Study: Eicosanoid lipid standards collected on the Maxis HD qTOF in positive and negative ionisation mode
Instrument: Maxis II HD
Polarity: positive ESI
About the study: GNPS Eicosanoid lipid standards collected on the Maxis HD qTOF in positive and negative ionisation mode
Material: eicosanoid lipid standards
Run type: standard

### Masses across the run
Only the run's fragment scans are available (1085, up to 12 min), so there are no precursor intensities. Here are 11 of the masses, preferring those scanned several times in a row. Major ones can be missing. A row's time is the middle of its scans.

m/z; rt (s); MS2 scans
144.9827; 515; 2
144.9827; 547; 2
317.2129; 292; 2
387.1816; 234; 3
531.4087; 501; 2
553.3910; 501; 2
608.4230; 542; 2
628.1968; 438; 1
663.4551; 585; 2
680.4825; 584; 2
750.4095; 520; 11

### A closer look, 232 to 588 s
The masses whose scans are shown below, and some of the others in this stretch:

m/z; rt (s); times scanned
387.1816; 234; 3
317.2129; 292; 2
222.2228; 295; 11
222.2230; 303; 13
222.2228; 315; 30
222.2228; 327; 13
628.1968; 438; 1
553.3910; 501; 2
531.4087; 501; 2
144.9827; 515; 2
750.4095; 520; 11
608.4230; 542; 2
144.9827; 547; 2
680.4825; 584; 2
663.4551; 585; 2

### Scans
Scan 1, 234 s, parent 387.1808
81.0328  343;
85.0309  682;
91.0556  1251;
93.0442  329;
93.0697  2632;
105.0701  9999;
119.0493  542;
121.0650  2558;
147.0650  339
C22H27O6+; most likely C22H26O6 as [M+H]+. No structure assigned.
Peak assignments:
- 121.0650 = C8H9O+
- 119.0493 = C8H7O+
- 105.0701 = C8H9+
- 93.0697 = C7H9+
- 91.0556 = C7H7+
Chance of each structure for C22H26O6 [M+H]+:
- Cc1ccc(C2OC3COC(c4ccc(C)cc4)OC3C(C(O)CO)O2)cc1: 0.51
- Cc1ccc(C2OCC(C3OC(c4ccc(C)cc4)OC3C(O)CO)O2)cc1: 0.05
- Cc1ccc(C2OCC(C(O)C(O)C3COC(c4ccc(C)cc4)O3)O2)cc1: 0.04
- other: 0.40

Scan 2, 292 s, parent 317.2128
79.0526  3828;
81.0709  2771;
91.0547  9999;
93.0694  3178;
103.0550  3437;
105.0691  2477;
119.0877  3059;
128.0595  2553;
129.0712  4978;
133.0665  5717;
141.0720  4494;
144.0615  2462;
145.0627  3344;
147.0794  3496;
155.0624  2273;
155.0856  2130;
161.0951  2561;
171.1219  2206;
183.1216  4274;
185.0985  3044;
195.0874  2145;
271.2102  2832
Ion formula C20H29O3+; adduct and structure open.
Peak assignments:
- 271.2102 = C19H27O+ loss of CH2O2
- 185.0985 = C13H13O+
- 155.0856 = C12H11+
- 141.0720 = C11H9+
- 133.0665 = C9H9O+
- 129.0712 = C10H9+
- 119.0877 = C9H11+
- 105.0691 = C8H9+
- 103.0550 = C8H7+
- 93.0694 = C7H9+
- 91.0547 = C7H7+
- 81.0709 = C6H9+

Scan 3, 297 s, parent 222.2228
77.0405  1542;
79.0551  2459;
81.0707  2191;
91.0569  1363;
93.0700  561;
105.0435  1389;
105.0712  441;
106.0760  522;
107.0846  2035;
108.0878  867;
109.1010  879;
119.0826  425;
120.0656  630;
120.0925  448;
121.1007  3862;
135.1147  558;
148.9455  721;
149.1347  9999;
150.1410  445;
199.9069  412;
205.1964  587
Ion formula C15H28N+; adduct and structure open.
Peak assignments:
- 205.1964 = C15H25+ loss of NH3
- 149.1347 = C11H17+ loss of C4H11N
- 121.1007 = C9H13+
- 109.1010 = C8H13+
- 107.0846 = C8H11+
- 105.0712 = C8H9+
- 93.0700 = C7H9+
- 81.0707 = C6H9+
- 79.0551 = C6H7+
- 77.0405 = C6H5+

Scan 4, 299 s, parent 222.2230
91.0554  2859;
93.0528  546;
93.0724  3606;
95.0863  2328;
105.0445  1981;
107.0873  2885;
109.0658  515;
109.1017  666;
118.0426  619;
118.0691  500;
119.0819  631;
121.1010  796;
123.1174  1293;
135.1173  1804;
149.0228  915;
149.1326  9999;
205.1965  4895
Ion formula C15H28N+; adduct and structure open.
Peak assignments:
- 205.1965 = C15H25+ loss of NH3
- 149.1326 = C11H17+ loss of C4H11N
- 135.1173 = C10H15+ loss of C5H13N
- 123.1174 = C9H15+ loss of C6H13N
- 121.1010 = C9H13+
- 109.1017 = C8H13+
- 107.0873 = C8H11+
- 95.0863 = C7H11+
- 91.0554 = C7H7+

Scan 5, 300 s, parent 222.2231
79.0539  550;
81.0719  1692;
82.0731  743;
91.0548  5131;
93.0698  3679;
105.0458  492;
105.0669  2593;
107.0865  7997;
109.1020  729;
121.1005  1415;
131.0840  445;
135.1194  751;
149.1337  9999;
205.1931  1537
Ion formula C15H28N+; adduct and structure open.
Peak assignments:
- 149.1337 = C11H17+ loss of C4H11N
- 135.1194 = C10H15+ loss of C5H13N
- 121.1005 = C9H13+
- 109.1020 = C8H13+
- 107.0865 = C8H11+
- 93.0698 = C7H9+
- 91.0548 = C7H7+
- 81.0719 = C6H9+
- 79.0539 = C6H7+

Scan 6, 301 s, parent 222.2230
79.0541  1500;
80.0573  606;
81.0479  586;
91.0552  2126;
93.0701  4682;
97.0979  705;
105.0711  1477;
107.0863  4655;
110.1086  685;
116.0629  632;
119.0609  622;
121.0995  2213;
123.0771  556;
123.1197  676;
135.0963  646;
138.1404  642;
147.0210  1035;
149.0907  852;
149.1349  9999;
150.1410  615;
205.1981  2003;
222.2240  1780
Ion formula C15H28N+; adduct and structure open.
Peak assignments:
- 222.2240 = C15H28N+ (precursor)
- 205.1981 = C15H25+ loss of NH3
- 149.1349 = C11H17+ loss of C4H11N
- 107.0863 = C8H11+
- 105.0711 = C8H9+
- 93.0701 = C7H9+
- 91.0552 = C7H7+
- 79.0541 = C6H7+

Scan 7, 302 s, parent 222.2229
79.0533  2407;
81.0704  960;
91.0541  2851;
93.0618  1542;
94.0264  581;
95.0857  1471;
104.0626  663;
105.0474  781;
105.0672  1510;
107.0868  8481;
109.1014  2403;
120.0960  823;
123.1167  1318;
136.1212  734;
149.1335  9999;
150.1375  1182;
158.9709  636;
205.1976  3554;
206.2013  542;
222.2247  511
Ion formula C15H28N+; adduct and structure open.
Peak assignments:
- 222.2247 = C15H28N+ (precursor)
- 205.1976 = C15H25+ loss of NH3
- 149.1335 = C11H17+ loss of C4H11N
- 123.1167 = C9H15+ loss of C6H13N
- 109.1014 = C8H13+
- 107.0868 = C8H11+
- 95.0857 = C7H11+
- 91.0541 = C7H7+
- 81.0704 = C6H9+
- 79.0533 = C6H7+

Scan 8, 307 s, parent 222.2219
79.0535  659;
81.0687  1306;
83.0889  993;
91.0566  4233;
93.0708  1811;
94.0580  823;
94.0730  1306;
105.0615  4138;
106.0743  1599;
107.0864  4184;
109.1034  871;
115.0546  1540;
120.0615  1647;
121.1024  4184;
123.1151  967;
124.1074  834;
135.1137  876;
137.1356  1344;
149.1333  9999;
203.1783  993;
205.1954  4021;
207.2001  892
Ion formula C15H28N+; adduct and structure open.
Peak assignments:
- 205.1954 = C15H25+ loss of NH3
- 149.1333 = C11H17+ loss of C4H11N
- 121.1024 = C9H13+
- 109.1034 = C8H13+
- 107.0864 = C8H11+
- 93.0708 = C7H9+
- 81.0687 = C6H9+
- 79.0535 = C6H7+

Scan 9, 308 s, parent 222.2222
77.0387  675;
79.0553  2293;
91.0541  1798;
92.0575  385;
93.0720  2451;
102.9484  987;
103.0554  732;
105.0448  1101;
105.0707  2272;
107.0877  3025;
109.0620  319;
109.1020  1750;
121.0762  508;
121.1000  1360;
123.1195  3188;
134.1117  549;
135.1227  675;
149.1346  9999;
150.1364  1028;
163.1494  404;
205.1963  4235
Ion formula C15H28N+; adduct and structure open.
Peak assignments:
- 205.1963 = C15H25+ loss of NH3
- 163.1494 = C12H19+ loss of C3H9N
- 149.1346 = C11H17+ loss of C4H11N
- 109.1020 = C8H13+
- 107.0877 = C8H11+
- 105.0707 = C8H9+
- 93.0720 = C7H9+
- 91.0541 = C7H7+
- 79.0553 = C6H7+
- 77.0387 = C6H5+

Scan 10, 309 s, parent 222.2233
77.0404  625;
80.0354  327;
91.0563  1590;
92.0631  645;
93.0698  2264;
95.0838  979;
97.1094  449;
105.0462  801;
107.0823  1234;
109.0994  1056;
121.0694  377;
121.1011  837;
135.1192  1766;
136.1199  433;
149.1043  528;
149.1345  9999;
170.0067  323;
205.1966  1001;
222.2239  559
Ion formula C15H28N+; adduct and structure open.
Peak assignments:
- 222.2239 = C15H28N+ (precursor)
- 205.1966 = C15H25+ loss of NH3
- 149.1345 = C11H17+ loss of C4H11N
- 135.1192 = C10H15+ loss of C5H13N
- 121.1011 = C9H13+
- 93.0698 = C7H9+
- 91.0563 = C7H7+
- 77.0404 = C6H5+

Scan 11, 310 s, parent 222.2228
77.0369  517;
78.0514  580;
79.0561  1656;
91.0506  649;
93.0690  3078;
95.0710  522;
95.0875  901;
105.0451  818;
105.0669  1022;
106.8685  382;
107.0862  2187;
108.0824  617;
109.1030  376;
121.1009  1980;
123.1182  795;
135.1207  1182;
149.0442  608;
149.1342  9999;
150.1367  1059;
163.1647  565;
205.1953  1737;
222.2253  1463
Ion formula C15H28N+; adduct and structure open.
Peak assignments:
- 222.2253 = C15H28N+ (precursor)
- 205.1953 = C15H25+ loss of NH3
- 149.1342 = C11H17+ loss of C4H11N
- 123.1182 = C9H15+ loss of C6H13N
- 121.1009 = C9H13+
- 108.0824 = C7H10N+
- 107.0862 = C8H11+
- 95.0875 = C7H11+
- 93.0690 = C7H9+
- 79.0561 = C6H7+

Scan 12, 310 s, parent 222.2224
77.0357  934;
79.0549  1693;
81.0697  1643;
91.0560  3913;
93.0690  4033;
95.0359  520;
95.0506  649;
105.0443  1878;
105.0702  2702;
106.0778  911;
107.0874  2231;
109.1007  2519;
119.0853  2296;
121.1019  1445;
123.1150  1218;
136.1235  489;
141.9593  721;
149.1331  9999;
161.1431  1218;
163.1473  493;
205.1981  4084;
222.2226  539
Ion formula C15H28N+; adduct and structure open.
Peak assignments:
- 222.2226 = C15H28N+ (precursor)
- 205.1981 = C15H25+ loss of NH3
- 149.1331 = C11H17+ loss of C4H11N
- 121.1019 = C9H13+
- 119.0853 = C9H11+
- 109.1007 = C8H13+
- 107.0874 = C8H11+
- 105.0702 = C8H9+
- 93.0690 = C7H9+
- 91.0560 = C7H7+
- 81.0697 = C6H9+
- 79.0549 = C6H7+

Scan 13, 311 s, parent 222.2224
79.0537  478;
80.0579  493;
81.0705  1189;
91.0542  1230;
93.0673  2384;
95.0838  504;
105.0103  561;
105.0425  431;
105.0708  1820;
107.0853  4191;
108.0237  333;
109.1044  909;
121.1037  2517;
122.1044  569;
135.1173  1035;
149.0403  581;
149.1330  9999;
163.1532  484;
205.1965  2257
Ion formula C15H28N+; adduct and structure open.
Peak assignments:
- 205.1965 = C15H25+ loss of NH3
- 149.1330 = C11H17+ loss of C4H11N
- 135.1173 = C10H15+ loss of C5H13N
- 107.0853 = C8H11+
- 105.0708 = C8H9+
- 91.0542 = C7H7+
- 81.0705 = C6H9+
- 79.0537 = C6H7+

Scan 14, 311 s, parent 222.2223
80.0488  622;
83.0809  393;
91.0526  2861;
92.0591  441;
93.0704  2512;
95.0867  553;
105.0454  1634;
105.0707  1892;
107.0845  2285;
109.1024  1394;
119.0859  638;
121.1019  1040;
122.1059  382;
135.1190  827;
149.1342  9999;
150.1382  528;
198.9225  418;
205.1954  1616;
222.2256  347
Ion formula C15H28N+; adduct and structure open.
Peak assignments:
- 222.2256 = C15H28N+ (precursor)
- 205.1954 = C15H25+ loss of NH3
- 149.1342 = C11H17+ loss of C4H11N
- 135.1190 = C10H15+ loss of C5H13N
- 121.1019 = C9H13+
- 119.0859 = C9H11+
- 109.1024 = C8H13+
- 105.0707 = C8H9+
- 95.0867 = C7H11+
- 93.0704 = C7H9+
- 80.0488 = C5H6N+

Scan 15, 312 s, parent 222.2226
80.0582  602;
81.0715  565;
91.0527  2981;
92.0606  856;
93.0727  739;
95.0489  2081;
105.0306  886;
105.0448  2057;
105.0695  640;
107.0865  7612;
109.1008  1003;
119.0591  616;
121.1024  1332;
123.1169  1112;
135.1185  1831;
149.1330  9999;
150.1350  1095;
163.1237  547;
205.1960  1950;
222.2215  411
Ion formula C15H28N+; adduct and structure open.
Peak assignments:
- 222.2215 = C15H28N+ (precursor)
- 205.1960 = C15H25+ loss of NH3
- 149.1330 = C11H17+ loss of C4H11N
- 135.1185 = C10H15+ loss of C5H13N
- 123.1169 = C9H15+ loss of C6H13N
- 121.1024 = C9H13+
- 109.1008 = C8H13+
- 107.0865 = C8H11+
- 105.0695 = C8H9+
- 81.0715 = C6H9+

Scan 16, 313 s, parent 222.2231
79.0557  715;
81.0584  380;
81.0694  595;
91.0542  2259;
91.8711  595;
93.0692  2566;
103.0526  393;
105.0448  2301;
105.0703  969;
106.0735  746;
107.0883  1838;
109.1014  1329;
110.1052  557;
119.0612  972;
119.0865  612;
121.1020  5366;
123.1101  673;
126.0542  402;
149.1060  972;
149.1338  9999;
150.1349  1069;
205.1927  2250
Ion formula C15H28N+; adduct and structure open.
Peak assignments:
- 149.1338 = C11H17+ loss of C4H11N
- 121.1020 = C9H13+
- 119.0865 = C9H11+
- 109.1014 = C8H13+
- 105.0703 = C8H9+
- 93.0692 = C7H9+
- 91.0542 = C7H7+
- 81.0694 = C6H9+
- 79.0557 = C6H7+

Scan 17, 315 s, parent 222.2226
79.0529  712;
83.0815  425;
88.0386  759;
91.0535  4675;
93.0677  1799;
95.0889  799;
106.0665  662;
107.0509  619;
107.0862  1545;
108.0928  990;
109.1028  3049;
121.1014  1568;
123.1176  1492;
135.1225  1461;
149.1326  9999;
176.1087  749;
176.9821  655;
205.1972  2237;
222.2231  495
Ion formula C15H28N+; adduct and structure open.
Peak assignments:
- 222.2231 = C15H28N+ (precursor)
- 205.1972 = C15H25+ loss of NH3
- 149.1326 = C11H17+ loss of C4H11N
- 123.1176 = C9H15+ loss of C6H13N
- 121.1014 = C9H13+
- 109.1028 = C8H13+
- 107.0862 = C8H11+
- 91.0535 = C7H7+

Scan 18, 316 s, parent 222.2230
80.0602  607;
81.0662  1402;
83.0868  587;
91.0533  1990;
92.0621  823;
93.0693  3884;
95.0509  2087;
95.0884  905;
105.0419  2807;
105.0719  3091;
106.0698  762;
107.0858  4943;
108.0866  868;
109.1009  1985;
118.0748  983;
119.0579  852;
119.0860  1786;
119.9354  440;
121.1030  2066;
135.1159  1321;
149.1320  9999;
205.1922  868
Ion formula C15H28N+; adduct and structure open.
Peak assignments:
- 149.1320 = C11H17+ loss of C4H11N
- 121.1030 = C9H13+
- 119.0860 = C9H11+
- 109.1009 = C8H13+
- 107.0858 = C8H11+
- 105.0719 = C8H9+
- 93.0693 = C7H9+
- 91.0533 = C7H7+
- 83.0868 = C6H11+

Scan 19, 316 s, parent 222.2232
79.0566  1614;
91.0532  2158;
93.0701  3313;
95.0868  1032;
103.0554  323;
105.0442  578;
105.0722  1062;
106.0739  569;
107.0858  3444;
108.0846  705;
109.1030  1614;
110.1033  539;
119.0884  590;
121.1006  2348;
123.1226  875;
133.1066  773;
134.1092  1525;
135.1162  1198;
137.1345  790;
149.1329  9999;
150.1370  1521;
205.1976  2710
Ion formula C15H28N+; adduct and structure open.
Peak assignments:
- 205.1976 = C15H25+ loss of NH3
- 149.1329 = C11H17+ loss of C4H11N
- 137.1345 = C10H17+ loss of C5H11N
- 135.1162 = C10H15+ loss of C5H13N
- 121.1006 = C9H13+
- 109.1030 = C8H13+
- 107.0858 = C8H11+
- 105.0722 = C8H9+
- 95.0868 = C7H11+
- 93.0701 = C7H9+
- 91.0532 = C7H7+

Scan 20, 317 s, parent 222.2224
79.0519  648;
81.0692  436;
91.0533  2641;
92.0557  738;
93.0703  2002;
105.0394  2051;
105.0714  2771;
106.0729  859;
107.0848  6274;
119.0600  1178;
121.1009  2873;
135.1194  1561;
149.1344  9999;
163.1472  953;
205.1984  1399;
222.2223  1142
Ion formula C15H28N+; adduct and structure open.
Peak assignments:
- 222.2223 = C15H28N+ (precursor)
- 205.1984 = C15H25+ loss of NH3
- 149.1344 = C11H17+ loss of C4H11N
- 121.1009 = C9H13+
- 107.0848 = C8H11+
- 105.0714 = C8H9+
- 93.0703 = C7H9+
- 91.0533 = C7H7+
- 81.0692 = C6H9+

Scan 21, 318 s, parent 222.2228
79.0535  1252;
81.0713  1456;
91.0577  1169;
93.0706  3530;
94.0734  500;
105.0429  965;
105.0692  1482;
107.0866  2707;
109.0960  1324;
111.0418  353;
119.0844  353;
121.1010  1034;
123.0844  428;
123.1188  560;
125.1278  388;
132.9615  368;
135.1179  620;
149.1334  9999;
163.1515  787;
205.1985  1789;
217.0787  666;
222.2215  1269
Ion formula C15H28N+; adduct and structure open.
Peak assignments:
- 222.2215 = C15H28N+ (precursor)
- 205.1985 = C15H25+ loss of NH3
- 149.1334 = C11H17+ loss of C4H11N
- 135.1179 = C10H15+ loss of C5H13N
- 123.1188 = C9H15+ loss of C6H13N
- 121.1010 = C9H13+
- 107.0866 = C8H11+
- 105.0692 = C8H9+
- 93.0706 = C7H9+
- 81.0713 = C6H9+
- 79.0535 = C6H7+

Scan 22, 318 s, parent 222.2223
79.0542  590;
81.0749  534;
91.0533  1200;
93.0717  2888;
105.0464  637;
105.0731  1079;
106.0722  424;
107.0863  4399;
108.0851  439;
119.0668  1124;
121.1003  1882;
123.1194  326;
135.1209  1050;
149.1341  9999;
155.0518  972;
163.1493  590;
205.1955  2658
Ion formula C15H28N+; adduct and structure open.
Peak assignments:
- 205.1955 = C15H25+ loss of NH3
- 163.1493 = C12H19+ loss of C3H9N
- 149.1341 = C11H17+ loss of C4H11N
- 121.1003 = C9H13+
- 107.0863 = C8H11+
- 93.0717 = C7H9+
- 91.0533 = C7H7+
- 79.0542 = C6H7+

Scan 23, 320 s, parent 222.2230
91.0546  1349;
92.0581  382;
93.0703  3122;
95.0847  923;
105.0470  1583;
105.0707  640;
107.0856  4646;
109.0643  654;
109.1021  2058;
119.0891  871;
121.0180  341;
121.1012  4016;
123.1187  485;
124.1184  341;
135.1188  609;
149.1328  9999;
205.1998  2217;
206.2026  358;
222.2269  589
Ion formula C15H28N+; adduct and structure open.
Peak assignments:
- 149.1328 = C11H17+ loss of C4H11N
- 135.1188 = C10H15+ loss of C5H13N
- 123.1187 = C9H15+ loss of C6H13N
- 121.1012 = C9H13+
- 109.1021 = C8H13+
- 107.0856 = C8H11+
- 105.0707 = C8H9+
- 95.0847 = C7H11+
- 93.0703 = C7H9+
- 91.0546 = C7H7+

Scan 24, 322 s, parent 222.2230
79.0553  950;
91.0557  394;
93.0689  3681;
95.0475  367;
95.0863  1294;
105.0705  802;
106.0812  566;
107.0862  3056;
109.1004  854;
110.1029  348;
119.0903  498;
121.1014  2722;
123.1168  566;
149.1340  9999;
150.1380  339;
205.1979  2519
Ion formula C15H28N+; adduct and structure open.
Peak assignments:
- 205.1979 = C15H25+ loss of NH3
- 149.1340 = C11H17+ loss of C4H11N
- 123.1168 = C9H15+ loss of C6H13N
- 121.1014 = C9H13+
- 109.1004 = C8H13+
- 107.0862 = C8H11+
- 105.0705 = C8H9+
- 95.0863 = C7H11+
- 93.0689 = C7H9+
- 79.0553 = C6H7+

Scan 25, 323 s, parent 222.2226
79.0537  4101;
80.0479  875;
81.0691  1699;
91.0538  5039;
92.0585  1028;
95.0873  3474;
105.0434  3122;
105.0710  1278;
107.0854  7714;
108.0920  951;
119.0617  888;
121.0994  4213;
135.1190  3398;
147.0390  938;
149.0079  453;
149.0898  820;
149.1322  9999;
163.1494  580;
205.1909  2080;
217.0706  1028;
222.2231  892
Ion formula C15H28N+; adduct and structure open.
Peak assignments:
- 222.2231 = C15H28N+ (precursor)
- 163.1494 = C12H19+ loss of C3H9N
- 149.1322 = C11H17+ loss of C4H11N
- 135.1190 = C10H15+ loss of C5H13N
- 107.0854 = C8H11+
- 105.0710 = C8H9+
- 95.0873 = C7H11+
- 91.0538 = C7H7+
- 81.0691 = C6H9+
- 79.0537 = C6H7+

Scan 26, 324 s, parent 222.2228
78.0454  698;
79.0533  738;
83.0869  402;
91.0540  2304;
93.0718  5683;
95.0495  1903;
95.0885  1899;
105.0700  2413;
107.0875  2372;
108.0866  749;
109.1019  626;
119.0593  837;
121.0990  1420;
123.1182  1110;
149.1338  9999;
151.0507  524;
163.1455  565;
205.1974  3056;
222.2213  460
Ion formula C15H28N+; adduct and structure open.
Peak assignments:
- 222.2213 = C15H28N+ (precursor)
- 205.1974 = C15H25+ loss of NH3
- 149.1338 = C11H17+ loss of C4H11N
- 123.1182 = C9H15+ loss of C6H13N
- 109.1019 = C8H13+
- 107.0875 = C8H11+
- 105.0700 = C8H9+
- 93.0718 = C7H9+
- 91.0540 = C7H7+
- 83.0869 = C6H11+
- 79.0533 = C6H7+

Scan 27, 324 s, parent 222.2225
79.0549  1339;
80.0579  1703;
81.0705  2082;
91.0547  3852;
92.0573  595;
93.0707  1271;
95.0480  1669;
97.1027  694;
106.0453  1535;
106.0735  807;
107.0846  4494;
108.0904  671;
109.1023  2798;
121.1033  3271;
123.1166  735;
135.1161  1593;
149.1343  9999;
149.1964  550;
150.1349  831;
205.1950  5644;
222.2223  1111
Ion formula C15H28N+; adduct and structure open.
Peak assignments:
- 222.2223 = C15H28N+ (precursor)
- 205.1950 = C15H25+ loss of NH3
- 149.1343 = C11H17+ loss of C4H11N
- 135.1161 = C10H15+ loss of C5H13N
- 123.1166 = C9H15+ loss of C6H13N
- 121.1033 = C9H13+
- 109.1023 = C8H13+
- 107.0846 = C8H11+
- 97.1027 = C7H13+
- 93.0707 = C7H9+
- 91.0547 = C7H7+
- 81.0705 = C6H9+
- 79.0549 = C6H7+

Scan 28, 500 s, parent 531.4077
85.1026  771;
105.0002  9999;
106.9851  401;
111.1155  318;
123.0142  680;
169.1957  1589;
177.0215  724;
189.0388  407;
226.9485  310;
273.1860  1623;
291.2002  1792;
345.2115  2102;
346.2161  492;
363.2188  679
[M+H]+ of C30H58O5S; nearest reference CCCCCCCCCCCCOC(=O)CCSCCC(=O)OCCCCCCC(O)CCCCC, or a close isomer. The spectrum does not place double bonds or branches. Compound class: Organic acids and derivatives > Carboxylic acids and derivatives.
Peak assignments:
- 363.2188 = C18H35O5S+
- 345.2115 = C18H33O4S+
- 273.1860 = C18H25O2+
- 177.0215 = C6H9O4S+
- 169.1957 = C12H25+
- 105.0002 = C3H5O2S+
- 85.1026 = C6H13+

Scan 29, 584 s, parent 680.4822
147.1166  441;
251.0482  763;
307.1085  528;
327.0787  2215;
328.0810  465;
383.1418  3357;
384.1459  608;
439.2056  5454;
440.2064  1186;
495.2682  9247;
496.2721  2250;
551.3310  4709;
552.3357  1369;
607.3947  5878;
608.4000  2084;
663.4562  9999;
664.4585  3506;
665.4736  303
Ion formula C42H67NO4P+; adduct and structure open. Class: Organic phosphoric acids and derivatives.
Peak assignments:
- 663.4562 = C42H64O4P+ loss of NH3
- 607.3947 = C38H56O4P+ loss of C4H11N
- 551.3310 = C34H48O4P+
- 495.2682 = C30H40O4P+
- 439.2056 = C26H32O4P+
- 383.1418 = C22H24O4P+
- 327.0787 = C18H16O4P+
- 307.1085 = C16H20O4P+
- 147.1166 = C11H15+

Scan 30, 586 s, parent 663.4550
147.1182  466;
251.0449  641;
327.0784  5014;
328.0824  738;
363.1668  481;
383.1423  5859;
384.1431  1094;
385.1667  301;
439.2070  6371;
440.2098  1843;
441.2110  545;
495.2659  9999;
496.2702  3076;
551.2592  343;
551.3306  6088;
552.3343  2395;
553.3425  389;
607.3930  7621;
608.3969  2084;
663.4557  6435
[M+H]+, C42H63O4P, CC(C)(C)c1ccc(OP(=O)(Oc2ccc(C(C)(C)C)cc2C(C)(C)C)Oc2ccc(C(C)(C)C)cc2C(C)(C)C)c(C(C)(C)C)c1, Tris(2,4-di-tert-butylphenyl)phosphate [level 2]. Compound class: Organic phosphoric acids and derivatives.
Peak assignments:
- 663.4557 = C42H64O4P+ (precursor)
- 607.3930 = C38H56O4P+ loss of C4H8
- 551.3306 = C34H48O4P+
- 495.2659 = C30H40O4P+
- 439.2070 = C26H32O4P+
- 383.1423 = C22H24O4P+
- 327.0784 = C18H16O4P+

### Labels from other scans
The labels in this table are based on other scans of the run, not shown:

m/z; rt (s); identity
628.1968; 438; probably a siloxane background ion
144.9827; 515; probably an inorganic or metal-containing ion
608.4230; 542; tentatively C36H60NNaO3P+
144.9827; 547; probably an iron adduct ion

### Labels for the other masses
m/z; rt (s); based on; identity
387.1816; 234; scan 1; probably C22H26O6 [M+H]+
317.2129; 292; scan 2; C20H29O3+
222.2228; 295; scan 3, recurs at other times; C15H28N+ (perhaps background, or a peak's tail)
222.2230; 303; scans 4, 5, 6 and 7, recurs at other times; C15H28N+ (perhaps background, or a peak's tail)
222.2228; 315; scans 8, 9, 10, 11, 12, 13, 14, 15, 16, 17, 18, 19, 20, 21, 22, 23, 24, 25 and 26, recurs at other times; C15H28N+ (perhaps background, or a peak's tail)
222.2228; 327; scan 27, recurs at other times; C15H28N+ (perhaps background, or a peak's tail)
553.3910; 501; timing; probably [M+Na]+ of the molecule that gives 531.4087 (tentatively CCCCCCCCCCCCOC(=O)CCSCCC(=O)OCCCCCCC(O)CCCCC or an isomer), usually a lab contaminant
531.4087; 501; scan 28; tentatively CCCCCCCCCCCCOC(=O)CCSCCC(=O)OCCCCCCC(O)CCCCC or an isomer, C30H58O5S [M+H]+, usually a lab contaminant
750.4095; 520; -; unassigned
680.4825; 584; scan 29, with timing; probably [M+NH4]+ of the molecule that gives 663.4551 (putatively Tris(2,4-di-tert-butylphenyl)phosphate), usually a lab contaminant
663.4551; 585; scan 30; putatively Tris(2,4-di-tert-butylphenyl)phosphate, C42H63O4P [M+H]+, usually a lab contaminant

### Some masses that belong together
- At 501 s, 2 masses probably come from one molecule, tentatively CCCCCCCCCCCCOC(=O)CCSCCC(=O)OCCCCCCC(O)CCCCC or an isomer (C30H58O5S), usually a lab contaminant: 531.4087 [M+H]+ and 553.3910 [M+Na]+.
- At 585 s, 2 masses probably come from one molecule, putatively Tris(2,4-di-tert-butylphenyl)phosphate (C42H63O4P), usually a lab contaminant: 663.4551 [M+H]+ and 680.4825 [M+NH4]+.